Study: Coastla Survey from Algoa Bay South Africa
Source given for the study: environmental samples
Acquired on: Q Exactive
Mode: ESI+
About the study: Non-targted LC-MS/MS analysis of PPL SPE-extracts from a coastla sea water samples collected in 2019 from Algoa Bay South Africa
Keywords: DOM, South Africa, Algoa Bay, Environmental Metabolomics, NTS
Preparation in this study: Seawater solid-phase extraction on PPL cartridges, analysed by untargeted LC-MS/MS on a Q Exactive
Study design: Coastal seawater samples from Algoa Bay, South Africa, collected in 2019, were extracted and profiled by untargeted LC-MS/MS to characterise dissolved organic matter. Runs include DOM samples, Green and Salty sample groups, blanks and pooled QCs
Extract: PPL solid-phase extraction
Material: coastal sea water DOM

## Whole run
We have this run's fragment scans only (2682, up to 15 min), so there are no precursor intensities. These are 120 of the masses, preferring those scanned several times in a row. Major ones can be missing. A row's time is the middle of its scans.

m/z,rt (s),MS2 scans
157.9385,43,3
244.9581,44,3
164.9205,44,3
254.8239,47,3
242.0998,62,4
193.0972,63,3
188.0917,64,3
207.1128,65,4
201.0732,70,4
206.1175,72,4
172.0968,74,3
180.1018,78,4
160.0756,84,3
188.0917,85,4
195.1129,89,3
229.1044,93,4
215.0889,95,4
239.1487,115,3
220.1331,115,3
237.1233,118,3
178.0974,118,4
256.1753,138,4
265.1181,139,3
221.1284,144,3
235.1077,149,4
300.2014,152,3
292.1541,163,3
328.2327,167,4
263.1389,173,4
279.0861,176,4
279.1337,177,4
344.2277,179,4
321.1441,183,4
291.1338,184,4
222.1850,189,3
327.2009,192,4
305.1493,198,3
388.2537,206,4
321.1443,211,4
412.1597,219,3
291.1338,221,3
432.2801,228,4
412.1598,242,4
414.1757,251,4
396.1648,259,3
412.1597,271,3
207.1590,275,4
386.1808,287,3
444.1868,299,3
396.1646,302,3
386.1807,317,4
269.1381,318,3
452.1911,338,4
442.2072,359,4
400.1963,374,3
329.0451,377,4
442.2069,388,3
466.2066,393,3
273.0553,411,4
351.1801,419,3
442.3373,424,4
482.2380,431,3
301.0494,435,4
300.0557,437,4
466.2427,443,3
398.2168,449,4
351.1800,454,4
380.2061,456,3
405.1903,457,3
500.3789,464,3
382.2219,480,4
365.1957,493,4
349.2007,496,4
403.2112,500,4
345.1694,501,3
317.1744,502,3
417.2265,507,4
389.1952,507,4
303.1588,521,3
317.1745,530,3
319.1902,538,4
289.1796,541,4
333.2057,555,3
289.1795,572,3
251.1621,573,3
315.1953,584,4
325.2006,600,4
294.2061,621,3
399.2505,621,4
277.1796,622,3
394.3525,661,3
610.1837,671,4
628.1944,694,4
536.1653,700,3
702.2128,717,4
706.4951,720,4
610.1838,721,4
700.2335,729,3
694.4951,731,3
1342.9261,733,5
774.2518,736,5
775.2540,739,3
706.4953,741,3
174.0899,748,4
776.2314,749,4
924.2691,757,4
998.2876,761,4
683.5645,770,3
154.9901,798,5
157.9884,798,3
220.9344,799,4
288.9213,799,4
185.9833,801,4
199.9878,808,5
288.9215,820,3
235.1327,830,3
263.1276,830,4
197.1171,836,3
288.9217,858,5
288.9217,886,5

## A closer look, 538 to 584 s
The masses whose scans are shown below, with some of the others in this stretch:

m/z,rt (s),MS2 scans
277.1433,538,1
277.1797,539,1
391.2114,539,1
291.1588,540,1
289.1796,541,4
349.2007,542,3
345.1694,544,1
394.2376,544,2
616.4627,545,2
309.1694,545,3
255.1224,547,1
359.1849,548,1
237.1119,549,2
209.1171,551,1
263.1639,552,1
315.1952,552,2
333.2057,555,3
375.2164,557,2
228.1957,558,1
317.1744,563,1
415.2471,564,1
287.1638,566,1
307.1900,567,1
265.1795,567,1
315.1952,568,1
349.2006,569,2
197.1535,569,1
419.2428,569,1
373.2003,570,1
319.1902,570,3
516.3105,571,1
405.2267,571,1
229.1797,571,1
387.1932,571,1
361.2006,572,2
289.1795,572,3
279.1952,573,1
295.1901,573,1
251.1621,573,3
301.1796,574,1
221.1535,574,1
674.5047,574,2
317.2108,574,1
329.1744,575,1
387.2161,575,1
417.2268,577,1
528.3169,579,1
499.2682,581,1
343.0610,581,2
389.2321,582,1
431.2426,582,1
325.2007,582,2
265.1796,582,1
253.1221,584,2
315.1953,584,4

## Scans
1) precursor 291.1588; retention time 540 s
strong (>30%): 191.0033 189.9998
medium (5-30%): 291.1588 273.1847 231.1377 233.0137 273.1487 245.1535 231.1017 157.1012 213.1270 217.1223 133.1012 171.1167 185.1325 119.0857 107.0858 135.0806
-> Ion formula C17H23O4+; adduct and structure open. Much of the strong signal is not assigned to this ion.

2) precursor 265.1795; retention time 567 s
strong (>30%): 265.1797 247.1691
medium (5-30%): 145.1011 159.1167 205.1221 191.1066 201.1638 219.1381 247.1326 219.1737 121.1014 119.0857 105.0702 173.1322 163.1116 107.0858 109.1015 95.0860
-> C16H25O3+; most likely C16H24O3 as [M+H]+. No structure assigned.
Peak formulas, by exact mass:
- m/z 95.0860 C7H11+
- m/z 105.0702 C8H9+
- m/z 107.0858 C8H11+
- m/z 109.1015 C8H13+
- m/z 119.0857 C9H11+
- m/z 159.1167 C12H15+
- m/z 163.1116 C11H15O+
- m/z 173.1322 C13H17+ (loss of C3H8O3)
- m/z 191.1066 C12H15O2+ (loss of C4H10O)
- m/z 201.1638 C15H21+ (loss of CH2O2 + H2O)
- m/z 205.1221 C13H17O2+ (loss of C3H8O)
- m/z 219.1381 C14H19O2+ (loss of C2H6O)
- m/z 219.1737 C15H23O+ (loss of CH2O2)
- m/z 247.1691 C16H23O2+ (loss of H2O)
- m/z 265.1797 C16H25O3+ precursor

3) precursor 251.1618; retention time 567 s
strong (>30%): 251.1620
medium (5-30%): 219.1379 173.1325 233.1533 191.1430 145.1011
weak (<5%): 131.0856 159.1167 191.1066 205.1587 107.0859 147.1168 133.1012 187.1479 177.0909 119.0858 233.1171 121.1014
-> C13H24NaO3+; most likely C13H24O3 as [M+Na]+. No structure assigned. Another ion of the same compound would help confirm this.
Peak formulas, by exact mass:
- m/z 107.0859 C8H11+
- m/z 119.0858 C9H11+
- m/z 131.0856 C10H11+
- m/z 147.1168 C11H15+
- m/z 159.1167 C12H15+
- m/z 173.1325 C13H17+
- m/z 191.1430 C13H19O+
- m/z 251.1620 C13H24NaO3+ precursor

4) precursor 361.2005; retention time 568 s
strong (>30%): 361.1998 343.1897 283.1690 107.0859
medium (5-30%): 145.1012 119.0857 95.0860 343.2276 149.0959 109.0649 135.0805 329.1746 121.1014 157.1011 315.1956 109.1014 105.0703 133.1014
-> Ion formula C21H29O5+; adduct and structure open.
Peak formulas, by exact mass:
- m/z 95.0860 C7H11+
- m/z 105.0703 C8H9+
- m/z 107.0859 C8H11+
- m/z 109.0649 C7H9O+
- m/z 109.1014 C8H13+
- m/z 119.0857 C9H11+
- m/z 157.1011 C12H13+
- m/z 283.1690 C19H23O2+ (loss of C2H6O3)
- m/z 315.1956 C20H27O3+ (loss of CH2O2)
- m/z 329.1746 C20H25O4+ (loss of CH4O)
- m/z 343.1897 C21H27O4+ (loss of H2O)
- m/z 361.1998 C21H29O5+ precursor

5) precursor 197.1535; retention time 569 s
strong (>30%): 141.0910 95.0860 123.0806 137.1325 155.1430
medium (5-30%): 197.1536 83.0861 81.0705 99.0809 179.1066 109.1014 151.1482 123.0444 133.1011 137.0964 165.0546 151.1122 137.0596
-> Ion formula C12H21O2+; adduct and structure open.
Peak formulas, by exact mass:
- m/z 81.0705 C6H9+
- m/z 83.0861 C6H11+
- m/z 95.0860 C7H11+
- m/z 99.0809 C6H11O+ (loss of C6H10O)
- m/z 109.1014 C8H13+ (loss of C4H8O2)
- m/z 137.0964 C9H13O+ (loss of C3H8O)
- m/z 137.1325 C10H17+ (loss of C2H4O2)
- m/z 141.0910 C8H13O2+ (loss of C4H8)
- m/z 151.1122 C10H15O+ (loss of C2H6O)
- m/z 151.1482 C11H19+ (loss of CH2O2)
- m/z 155.1430 C10H19O+ (loss of C2H2O)
- m/z 197.1536 C12H21O2+ precursor

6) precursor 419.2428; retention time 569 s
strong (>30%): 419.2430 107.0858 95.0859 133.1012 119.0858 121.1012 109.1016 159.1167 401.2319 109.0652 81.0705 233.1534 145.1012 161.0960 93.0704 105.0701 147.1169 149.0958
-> Ion formula C24H35O6+; adduct and structure open.
Peak formulas, by exact mass:
- m/z 81.0705 C6H9+
- m/z 93.0704 C7H9+
- m/z 95.0859 C7H11+
- m/z 105.0701 C8H9+
- m/z 107.0858 C8H11+
- m/z 109.0652 C7H9O+
- m/z 109.1016 C8H13+
- m/z 119.0858 C9H11+
- m/z 147.1169 C11H15+
- m/z 159.1167 C12H15+
- m/z 233.1534 C15H21O2+
- m/z 401.2319 C24H33O5+ (loss of H2O)
- m/z 419.2430 C24H35O6+ precursor

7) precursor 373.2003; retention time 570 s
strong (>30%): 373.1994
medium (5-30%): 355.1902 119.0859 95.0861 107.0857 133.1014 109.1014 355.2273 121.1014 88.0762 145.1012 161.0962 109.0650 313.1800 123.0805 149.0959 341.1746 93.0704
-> Ion formula C22H29O5+; adduct and structure open.
Peak formulas, by exact mass:
- m/z 93.0704 C7H9+
- m/z 95.0861 C7H11+
- m/z 107.0857 C8H11+
- m/z 109.0650 C7H9O+
- m/z 109.1014 C8H13+
- m/z 119.0859 C9H11+
- m/z 313.1800 C20H25O3+ (loss of C2H4O2)
- m/z 341.1746 C21H25O4+ (loss of CH4O)
- m/z 355.1902 C22H27O4+ (loss of H2O)
- m/z 373.1994 C22H29O5+ precursor

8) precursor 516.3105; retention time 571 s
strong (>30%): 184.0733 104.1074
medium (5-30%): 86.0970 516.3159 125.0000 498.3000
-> Precursor ion composition C33H42NO4+; no structure assigned.
Peak formulas, by exact mass:
- m/z 86.0970 C5H12N+
- m/z 104.1074 C5H14NO+
- m/z 498.3000 C33H40NO3+ (loss of H2O)
- m/z 516.3159 C33H42NO4+ precursor

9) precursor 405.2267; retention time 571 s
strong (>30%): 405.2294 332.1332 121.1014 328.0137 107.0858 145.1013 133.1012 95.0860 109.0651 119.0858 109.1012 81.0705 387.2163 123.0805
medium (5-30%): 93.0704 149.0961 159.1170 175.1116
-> C23H33O6+; most likely C23H32O6 as [M+H]+. No structure assigned.
Peak formulas, by exact mass:
- m/z 81.0705 C6H9+
- m/z 93.0704 C7H9+
- m/z 95.0860 C7H11+
- m/z 107.0858 C8H11+
- m/z 109.0651 C7H9O+
- m/z 109.1012 C8H13+
- m/z 119.0858 C9H11+
- m/z 159.1170 C12H15+
- m/z 175.1116 C12H15O+
- m/z 387.2163 C23H31O5+ (loss of H2O)
- m/z 405.2294 C23H33O6+ precursor

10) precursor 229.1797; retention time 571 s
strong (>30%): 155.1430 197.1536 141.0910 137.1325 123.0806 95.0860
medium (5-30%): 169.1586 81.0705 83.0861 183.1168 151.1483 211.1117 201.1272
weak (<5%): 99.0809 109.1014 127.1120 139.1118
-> Appears at about the same time as scan 3, and together they fit one molecule, C13H24O3, as [M+Na]+ there and [M+H]+ here. So this ion is probably C13H25O3+.
Peak formulas, by exact mass:
- m/z 81.0705 C6H9+
- m/z 83.0861 C6H11+
- m/z 95.0860 C7H11+
- m/z 99.0809 C6H11O+
- m/z 109.1014 C8H13+
- m/z 127.1120 C8H15O+
- m/z 137.1325 C10H17+ (loss of C3H8O3)
- m/z 139.1118 C9H15O+ (loss of C4H10O2)
- m/z 141.0910 C8H13O2+ (loss of C5H12O)
- m/z 151.1483 C11H19+ (loss of C2H6O3)
- m/z 155.1430 C10H19O+ (loss of C3H6O2)
- m/z 169.1586 C11H21O+ (loss of C2H4O2)
- m/z 197.1536 C12H21O2+ (loss of CH4O)

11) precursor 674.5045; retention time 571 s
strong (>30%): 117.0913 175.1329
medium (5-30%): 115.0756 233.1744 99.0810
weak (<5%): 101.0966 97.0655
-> Tentatively PPG (11), CC(O)COC(C)COC(C)COC(C)COC(C)COC(C)COC(C)COC(C)COC(C)COC(C)COC(C)CO (C33H68O12, [M+NH4]+). Class: Organooxygen compounds.
Peak formulas, by exact mass:
- m/z 97.0655 C6H9O+
- m/z 99.0810 C6H11O+
- m/z 101.0966 C6H13O+
- m/z 115.0756 C6H11O2+
- m/z 117.0913 C6H13O2+
- m/z 175.1329 C9H19O3+
- m/z 233.1744 C12H25O4+
Chance of each structure for C33H68O12 [M+NH4]+:
- 68% PPG (11), CC(O)COC(C)COC(C)COC(C)COC(C)COC(C)COC(C)COC(C)COC(C)COC(C)COC(C)CO
- 32% none of these

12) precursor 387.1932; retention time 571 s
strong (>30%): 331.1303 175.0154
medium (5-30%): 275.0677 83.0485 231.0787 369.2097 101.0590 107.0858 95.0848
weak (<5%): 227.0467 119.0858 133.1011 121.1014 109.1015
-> Best ion formula, uncertain: C21H27N2O5+.

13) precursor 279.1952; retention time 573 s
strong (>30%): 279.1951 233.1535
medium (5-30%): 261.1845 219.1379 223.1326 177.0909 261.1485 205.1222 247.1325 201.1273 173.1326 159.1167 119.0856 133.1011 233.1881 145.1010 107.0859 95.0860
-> C17H27O3+; most likely C17H26O3 as [M+H]+. No structure assigned.
Peak formulas, by exact mass:
- m/z 95.0860 C7H11+
- m/z 107.0859 C8H11+
- m/z 119.0856 C9H11+
- m/z 159.1167 C12H15+
- m/z 173.1326 C13H17+
- m/z 177.0909 C11H13O2+
- m/z 201.1273 C14H17O+
- m/z 205.1222 C13H17O2+ (loss of C4H10O)
- m/z 219.1379 C14H19O2+ (loss of C3H8O)
- m/z 223.1326 C13H19O3+ (loss of C4H8)
- m/z 233.1535 C15H21O2+ (loss of C2H6O)
- m/z 261.1845 C17H25O2+ (loss of H2O)
- m/z 279.1951 C17H27O3+ precursor

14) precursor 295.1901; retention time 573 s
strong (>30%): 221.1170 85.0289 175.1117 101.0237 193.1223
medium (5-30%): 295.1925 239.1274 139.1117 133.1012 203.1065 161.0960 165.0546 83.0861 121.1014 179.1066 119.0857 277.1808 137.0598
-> C17H27O4+; most likely C17H26O4 as [M+H]+. No structure assigned.
Peak formulas, by exact mass:
- m/z 83.0861 C6H11+
- m/z 85.0289 C4H5O2+
- m/z 101.0237 C4H5O3+
- m/z 119.0857 C9H11+
- m/z 137.0598 C8H9O2+
- m/z 139.1117 C9H15O+
- m/z 165.0546 C9H9O3+
- m/z 175.1117 C12H15O+
- m/z 179.1066 C11H15O2+
- m/z 193.1223 C12H17O2+
- m/z 221.1170 C13H17O3+ (loss of C4H10O)
- m/z 239.1274 C13H19O4+ (loss of C4H8)
- m/z 277.1808 C17H25O3+ (loss of H2O)
- m/z 295.1925 C17H27O4+ precursor

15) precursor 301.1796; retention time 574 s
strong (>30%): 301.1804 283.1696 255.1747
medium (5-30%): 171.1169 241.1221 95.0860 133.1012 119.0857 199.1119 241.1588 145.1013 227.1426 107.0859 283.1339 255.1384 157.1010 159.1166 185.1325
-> Ion formula C19H25O3+; adduct and structure open.
Peak formulas, by exact mass:
- m/z 95.0860 C7H11+
- m/z 107.0859 C8H11+
- m/z 119.0857 C9H11+
- m/z 157.1010 C12H13+
- m/z 159.1166 C12H15+
- m/z 171.1169 C13H15+
- m/z 185.1325 C14H17+
- m/z 199.1119 C14H15O+
- m/z 227.1426 C16H19O+ (loss of C3H6O2)
- m/z 241.1221 C16H17O2+ (loss of C3H8O)
- m/z 241.1588 C17H21O+ (loss of C2H4O2)
- m/z 255.1384 C17H19O2+ (loss of C2H6O)
- m/z 255.1747 C18H23O+ (loss of CH2O2)
- m/z 283.1696 C19H23O2+ (loss of H2O)
- m/z 301.1804 C19H25O3+ precursor

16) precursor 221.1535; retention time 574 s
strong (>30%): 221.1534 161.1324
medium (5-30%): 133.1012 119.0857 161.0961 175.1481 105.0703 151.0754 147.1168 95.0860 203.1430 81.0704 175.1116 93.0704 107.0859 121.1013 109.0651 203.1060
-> Ion formula C14H21O2+; adduct and structure open.
Peak formulas, by exact mass:
- m/z 81.0704 C6H9+
- m/z 93.0704 C7H9+
- m/z 95.0860 C7H11+
- m/z 105.0703 C8H9+
- m/z 107.0859 C8H11+
- m/z 109.0651 C7H9O+
- m/z 119.0857 C9H11+
- m/z 147.1168 C11H15+ (loss of C3H6O2)
- m/z 151.0754 C9H11O2+ (loss of C5H10)
- m/z 161.1324 C12H17+ (loss of C2H4O2)
- m/z 175.1116 C12H15O+ (loss of C2H6O)
- m/z 175.1481 C13H19+ (loss of CH2O2)
- m/z 203.1430 C14H19O+ (loss of H2O)
- m/z 221.1534 C14H21O2+ precursor

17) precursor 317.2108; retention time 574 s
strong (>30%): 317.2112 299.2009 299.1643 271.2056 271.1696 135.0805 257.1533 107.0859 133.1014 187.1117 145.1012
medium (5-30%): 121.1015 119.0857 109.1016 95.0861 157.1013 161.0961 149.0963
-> C20H29O3+; most likely C20H28O3 as [M+H]+. No structure assigned.
Peak formulas, by exact mass:
- m/z 95.0861 C7H11+
- m/z 107.0859 C8H11+
- m/z 109.1016 C8H13+
- m/z 119.0857 C9H11+
- m/z 157.1013 C12H13+
- m/z 187.1117 C13H15O+
- m/z 257.1533 C17H21O2+ (loss of C3H8O)
- m/z 271.1696 C18H23O2+ (loss of C2H6O)
- m/z 271.2056 C19H27O+ (loss of CH2O2)
- m/z 299.2009 C20H27O2+ (loss of H2O)
- m/z 317.2112 C20H29O3+ precursor

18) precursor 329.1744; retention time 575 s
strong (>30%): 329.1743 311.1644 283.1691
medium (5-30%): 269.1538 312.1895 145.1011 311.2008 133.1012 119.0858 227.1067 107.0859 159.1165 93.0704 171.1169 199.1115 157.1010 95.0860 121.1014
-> Ion formula C20H25O4+; adduct and structure open. This scan alone may not settle the call.
Peak formulas, by exact mass:
- m/z 93.0704 C7H9+
- m/z 95.0860 C7H11+
- m/z 107.0859 C8H11+
- m/z 119.0858 C9H11+
- m/z 157.1010 C12H13+
- m/z 159.1165 C12H15+
- m/z 171.1169 C13H15+
- m/z 199.1115 C14H15O+
- m/z 227.1067 C15H15O2+
- m/z 269.1538 C18H21O2+ (loss of C2H4O2)
- m/z 283.1691 C19H23O2+ (loss of CH2O2)
- m/z 311.1644 C20H23O3+ (loss of H2O)
- m/z 329.1743 C20H25O4+ precursor

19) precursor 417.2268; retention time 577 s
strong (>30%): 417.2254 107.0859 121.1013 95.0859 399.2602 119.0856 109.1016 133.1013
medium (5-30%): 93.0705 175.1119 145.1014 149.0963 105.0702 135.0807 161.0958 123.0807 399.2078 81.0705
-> Ion formula C24H33O6+; adduct and structure open.
Peak formulas, by exact mass:
- m/z 81.0705 C6H9+
- m/z 93.0705 C7H9+
- m/z 95.0859 C7H11+
- m/z 105.0702 C8H9+
- m/z 107.0859 C8H11+
- m/z 109.1016 C8H13+
- m/z 119.0856 C9H11+
- m/z 175.1119 C12H15O+
- m/z 417.2254 C24H33O6+ precursor

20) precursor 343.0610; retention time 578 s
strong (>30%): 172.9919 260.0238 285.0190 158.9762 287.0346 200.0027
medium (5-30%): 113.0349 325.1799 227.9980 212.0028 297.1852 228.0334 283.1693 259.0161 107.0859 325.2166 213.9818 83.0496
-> By mass alone: 113.0349 C4H5N2O2+, 107.0859 C8H11+, 83.0496 C5H7O+. Candidate ion formulas, none certain: C15H17Cl2N2O3+, score 0.41. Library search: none.

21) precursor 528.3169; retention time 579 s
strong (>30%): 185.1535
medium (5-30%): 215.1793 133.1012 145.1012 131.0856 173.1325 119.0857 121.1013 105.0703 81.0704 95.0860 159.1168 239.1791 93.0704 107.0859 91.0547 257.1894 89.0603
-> By mass alone: 173.1325 C13H17+, 159.1168 C12H15+, 131.0856 C10H11+, 119.0857 C9H11+, 107.0859 C8H11+, 105.0703 C8H9+, 91.0547 C7H7+, 81.0704 C6H9+. Candidate ion formulas, none certain: C27H46NO9+, score 0.45. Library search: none.

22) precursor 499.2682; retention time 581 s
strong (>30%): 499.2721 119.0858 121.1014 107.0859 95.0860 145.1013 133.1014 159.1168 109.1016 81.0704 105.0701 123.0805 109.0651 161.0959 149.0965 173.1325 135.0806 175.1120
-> Best ion formula, uncertain: C29H39O7+.
Peak formulas, by exact mass:
- m/z 81.0704 C6H9+
- m/z 95.0860 C7H11+
- m/z 105.0701 C8H9+
- m/z 107.0859 C8H11+
- m/z 109.0651 C7H9O+
- m/z 109.1016 C8H13+
- m/z 119.0858 C9H11+
- m/z 159.1168 C12H15+
- m/z 173.1325 C13H17+
- m/z 175.1120 C12H15O+
- m/z 499.2721 C29H39O7+ precursor

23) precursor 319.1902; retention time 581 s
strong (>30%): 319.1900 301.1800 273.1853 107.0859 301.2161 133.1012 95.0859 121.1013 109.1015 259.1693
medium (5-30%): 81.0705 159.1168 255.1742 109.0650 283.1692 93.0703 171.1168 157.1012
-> Ion formula C19H27O4+; adduct and structure open.
Peak formulas, by exact mass:
- m/z 81.0705 C6H9+
- m/z 93.0703 C7H9+
- m/z 95.0859 C7H11+
- m/z 107.0859 C8H11+
- m/z 109.0650 C7H9O+
- m/z 109.1015 C8H13+
- m/z 157.1012 C12H13+
- m/z 159.1168 C12H15+
- m/z 171.1168 C13H15+
- m/z 255.1742 C18H23O+ (loss of CH2O2 + H2O)
- m/z 259.1693 C17H23O2+ (loss of C2H4O2)
- m/z 273.1853 C18H25O2+ (loss of CH2O2)
- m/z 283.1692 C19H23O2+ (loss of 2 H2O)
- m/z 301.1800 C19H25O3+ (loss of H2O)
- m/z 319.1900 C19H27O4+ precursor

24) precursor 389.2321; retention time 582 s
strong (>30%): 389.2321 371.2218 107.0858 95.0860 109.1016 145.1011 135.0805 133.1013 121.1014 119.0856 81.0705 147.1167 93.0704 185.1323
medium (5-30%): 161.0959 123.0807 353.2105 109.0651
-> Ion formula C23H33O5+; adduct and structure open.
Peak formulas, by exact mass:
- m/z 81.0705 C6H9+
- m/z 93.0704 C7H9+
- m/z 95.0860 C7H11+
- m/z 107.0858 C8H11+
- m/z 109.0651 C7H9O+
- m/z 109.1016 C8H13+
- m/z 119.0856 C9H11+
- m/z 147.1167 C11H15+
- m/z 185.1323 C14H17+
- m/z 353.2105 C23H29O3+ (loss of 2 H2O)
- m/z 371.2218 C23H31O4+ (loss of H2O)
- m/z 389.2321 C23H33O5+ precursor

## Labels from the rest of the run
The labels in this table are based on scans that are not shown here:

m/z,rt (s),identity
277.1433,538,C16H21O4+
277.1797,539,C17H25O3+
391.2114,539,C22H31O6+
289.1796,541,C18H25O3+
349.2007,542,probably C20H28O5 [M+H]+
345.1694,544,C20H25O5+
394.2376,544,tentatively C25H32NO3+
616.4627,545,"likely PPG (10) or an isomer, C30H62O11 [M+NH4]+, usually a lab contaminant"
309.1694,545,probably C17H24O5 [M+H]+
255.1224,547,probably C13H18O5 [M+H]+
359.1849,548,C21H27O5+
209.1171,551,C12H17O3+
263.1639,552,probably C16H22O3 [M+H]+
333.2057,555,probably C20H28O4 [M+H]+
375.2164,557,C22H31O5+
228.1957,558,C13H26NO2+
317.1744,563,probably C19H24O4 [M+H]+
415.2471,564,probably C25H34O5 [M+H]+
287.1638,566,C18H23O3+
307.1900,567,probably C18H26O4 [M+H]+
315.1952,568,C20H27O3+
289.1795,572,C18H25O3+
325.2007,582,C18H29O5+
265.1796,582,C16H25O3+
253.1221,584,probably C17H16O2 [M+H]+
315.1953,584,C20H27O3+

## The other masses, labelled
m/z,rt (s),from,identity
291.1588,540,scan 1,probably C17H23O4+ (the spectrum may be mixed)
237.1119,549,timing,probably [M+H-H2O]+ of the molecule that gives 255.1224 (C13H18O5)
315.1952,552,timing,probably [M+H-H2O]+ of the molecule that gives 333.2057 (C20H28O4)
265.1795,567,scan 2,probably C16H24O3 [M+H]+
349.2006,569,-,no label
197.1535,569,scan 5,C12H21O2+
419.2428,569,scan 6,C24H35O6+
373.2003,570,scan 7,C22H29O5+
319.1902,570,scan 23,C19H27O4+
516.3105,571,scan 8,C33H42NO4+
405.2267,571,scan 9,probably C23H32O6 [M+H]+
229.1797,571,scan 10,probably C13H24O3 [M+H]+
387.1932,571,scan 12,tentatively C21H27N2O5+
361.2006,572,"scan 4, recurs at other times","C21H29O5+ (perhaps background, or a peak's tail)"
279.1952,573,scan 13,probably C17H26O3 [M+H]+
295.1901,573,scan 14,probably C17H26O4 [M+H]+
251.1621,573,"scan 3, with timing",probably [M+Na]+ of the molecule that gives 229.1797 (C13H24O3)
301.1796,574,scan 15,C19H25O3+
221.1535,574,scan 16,C14H21O2+
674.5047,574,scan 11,"tentatively PPG (11), C33H68O12 [M+NH4]+, usually a lab contaminant"
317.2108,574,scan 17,probably C20H28O3 [M+H]+
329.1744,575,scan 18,probably C20H25O4+
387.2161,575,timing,probably [M+H-H2O]+ of the molecule that gives 405.2267 (C23H32O6)
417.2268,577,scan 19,C24H33O6+
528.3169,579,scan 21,no label
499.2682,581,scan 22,tentatively C29H39O7+
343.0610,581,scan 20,no label
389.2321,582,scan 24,C23H33O5+
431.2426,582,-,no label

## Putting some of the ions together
- At 547 s, 2 masses probably come from one molecule, C13H18O5: 255.1224 [M+H]+ and 237.1119 [M+H-H2O]+.
- At 555 s, 2 masses probably come from one molecule, C20H28O4: 333.2057 [M+H]+ and 315.1952 [M+H-H2O]+.
- At 571 s, 2 masses probably come from one molecule, C23H32O6: 405.2267 [M+H]+ and 387.2161 [M+H-H2O]+.
- At 571 s, 2 masses probably come from one molecule, C13H24O3: 229.1797 [M+H]+ and 251.1621 [M+Na]+.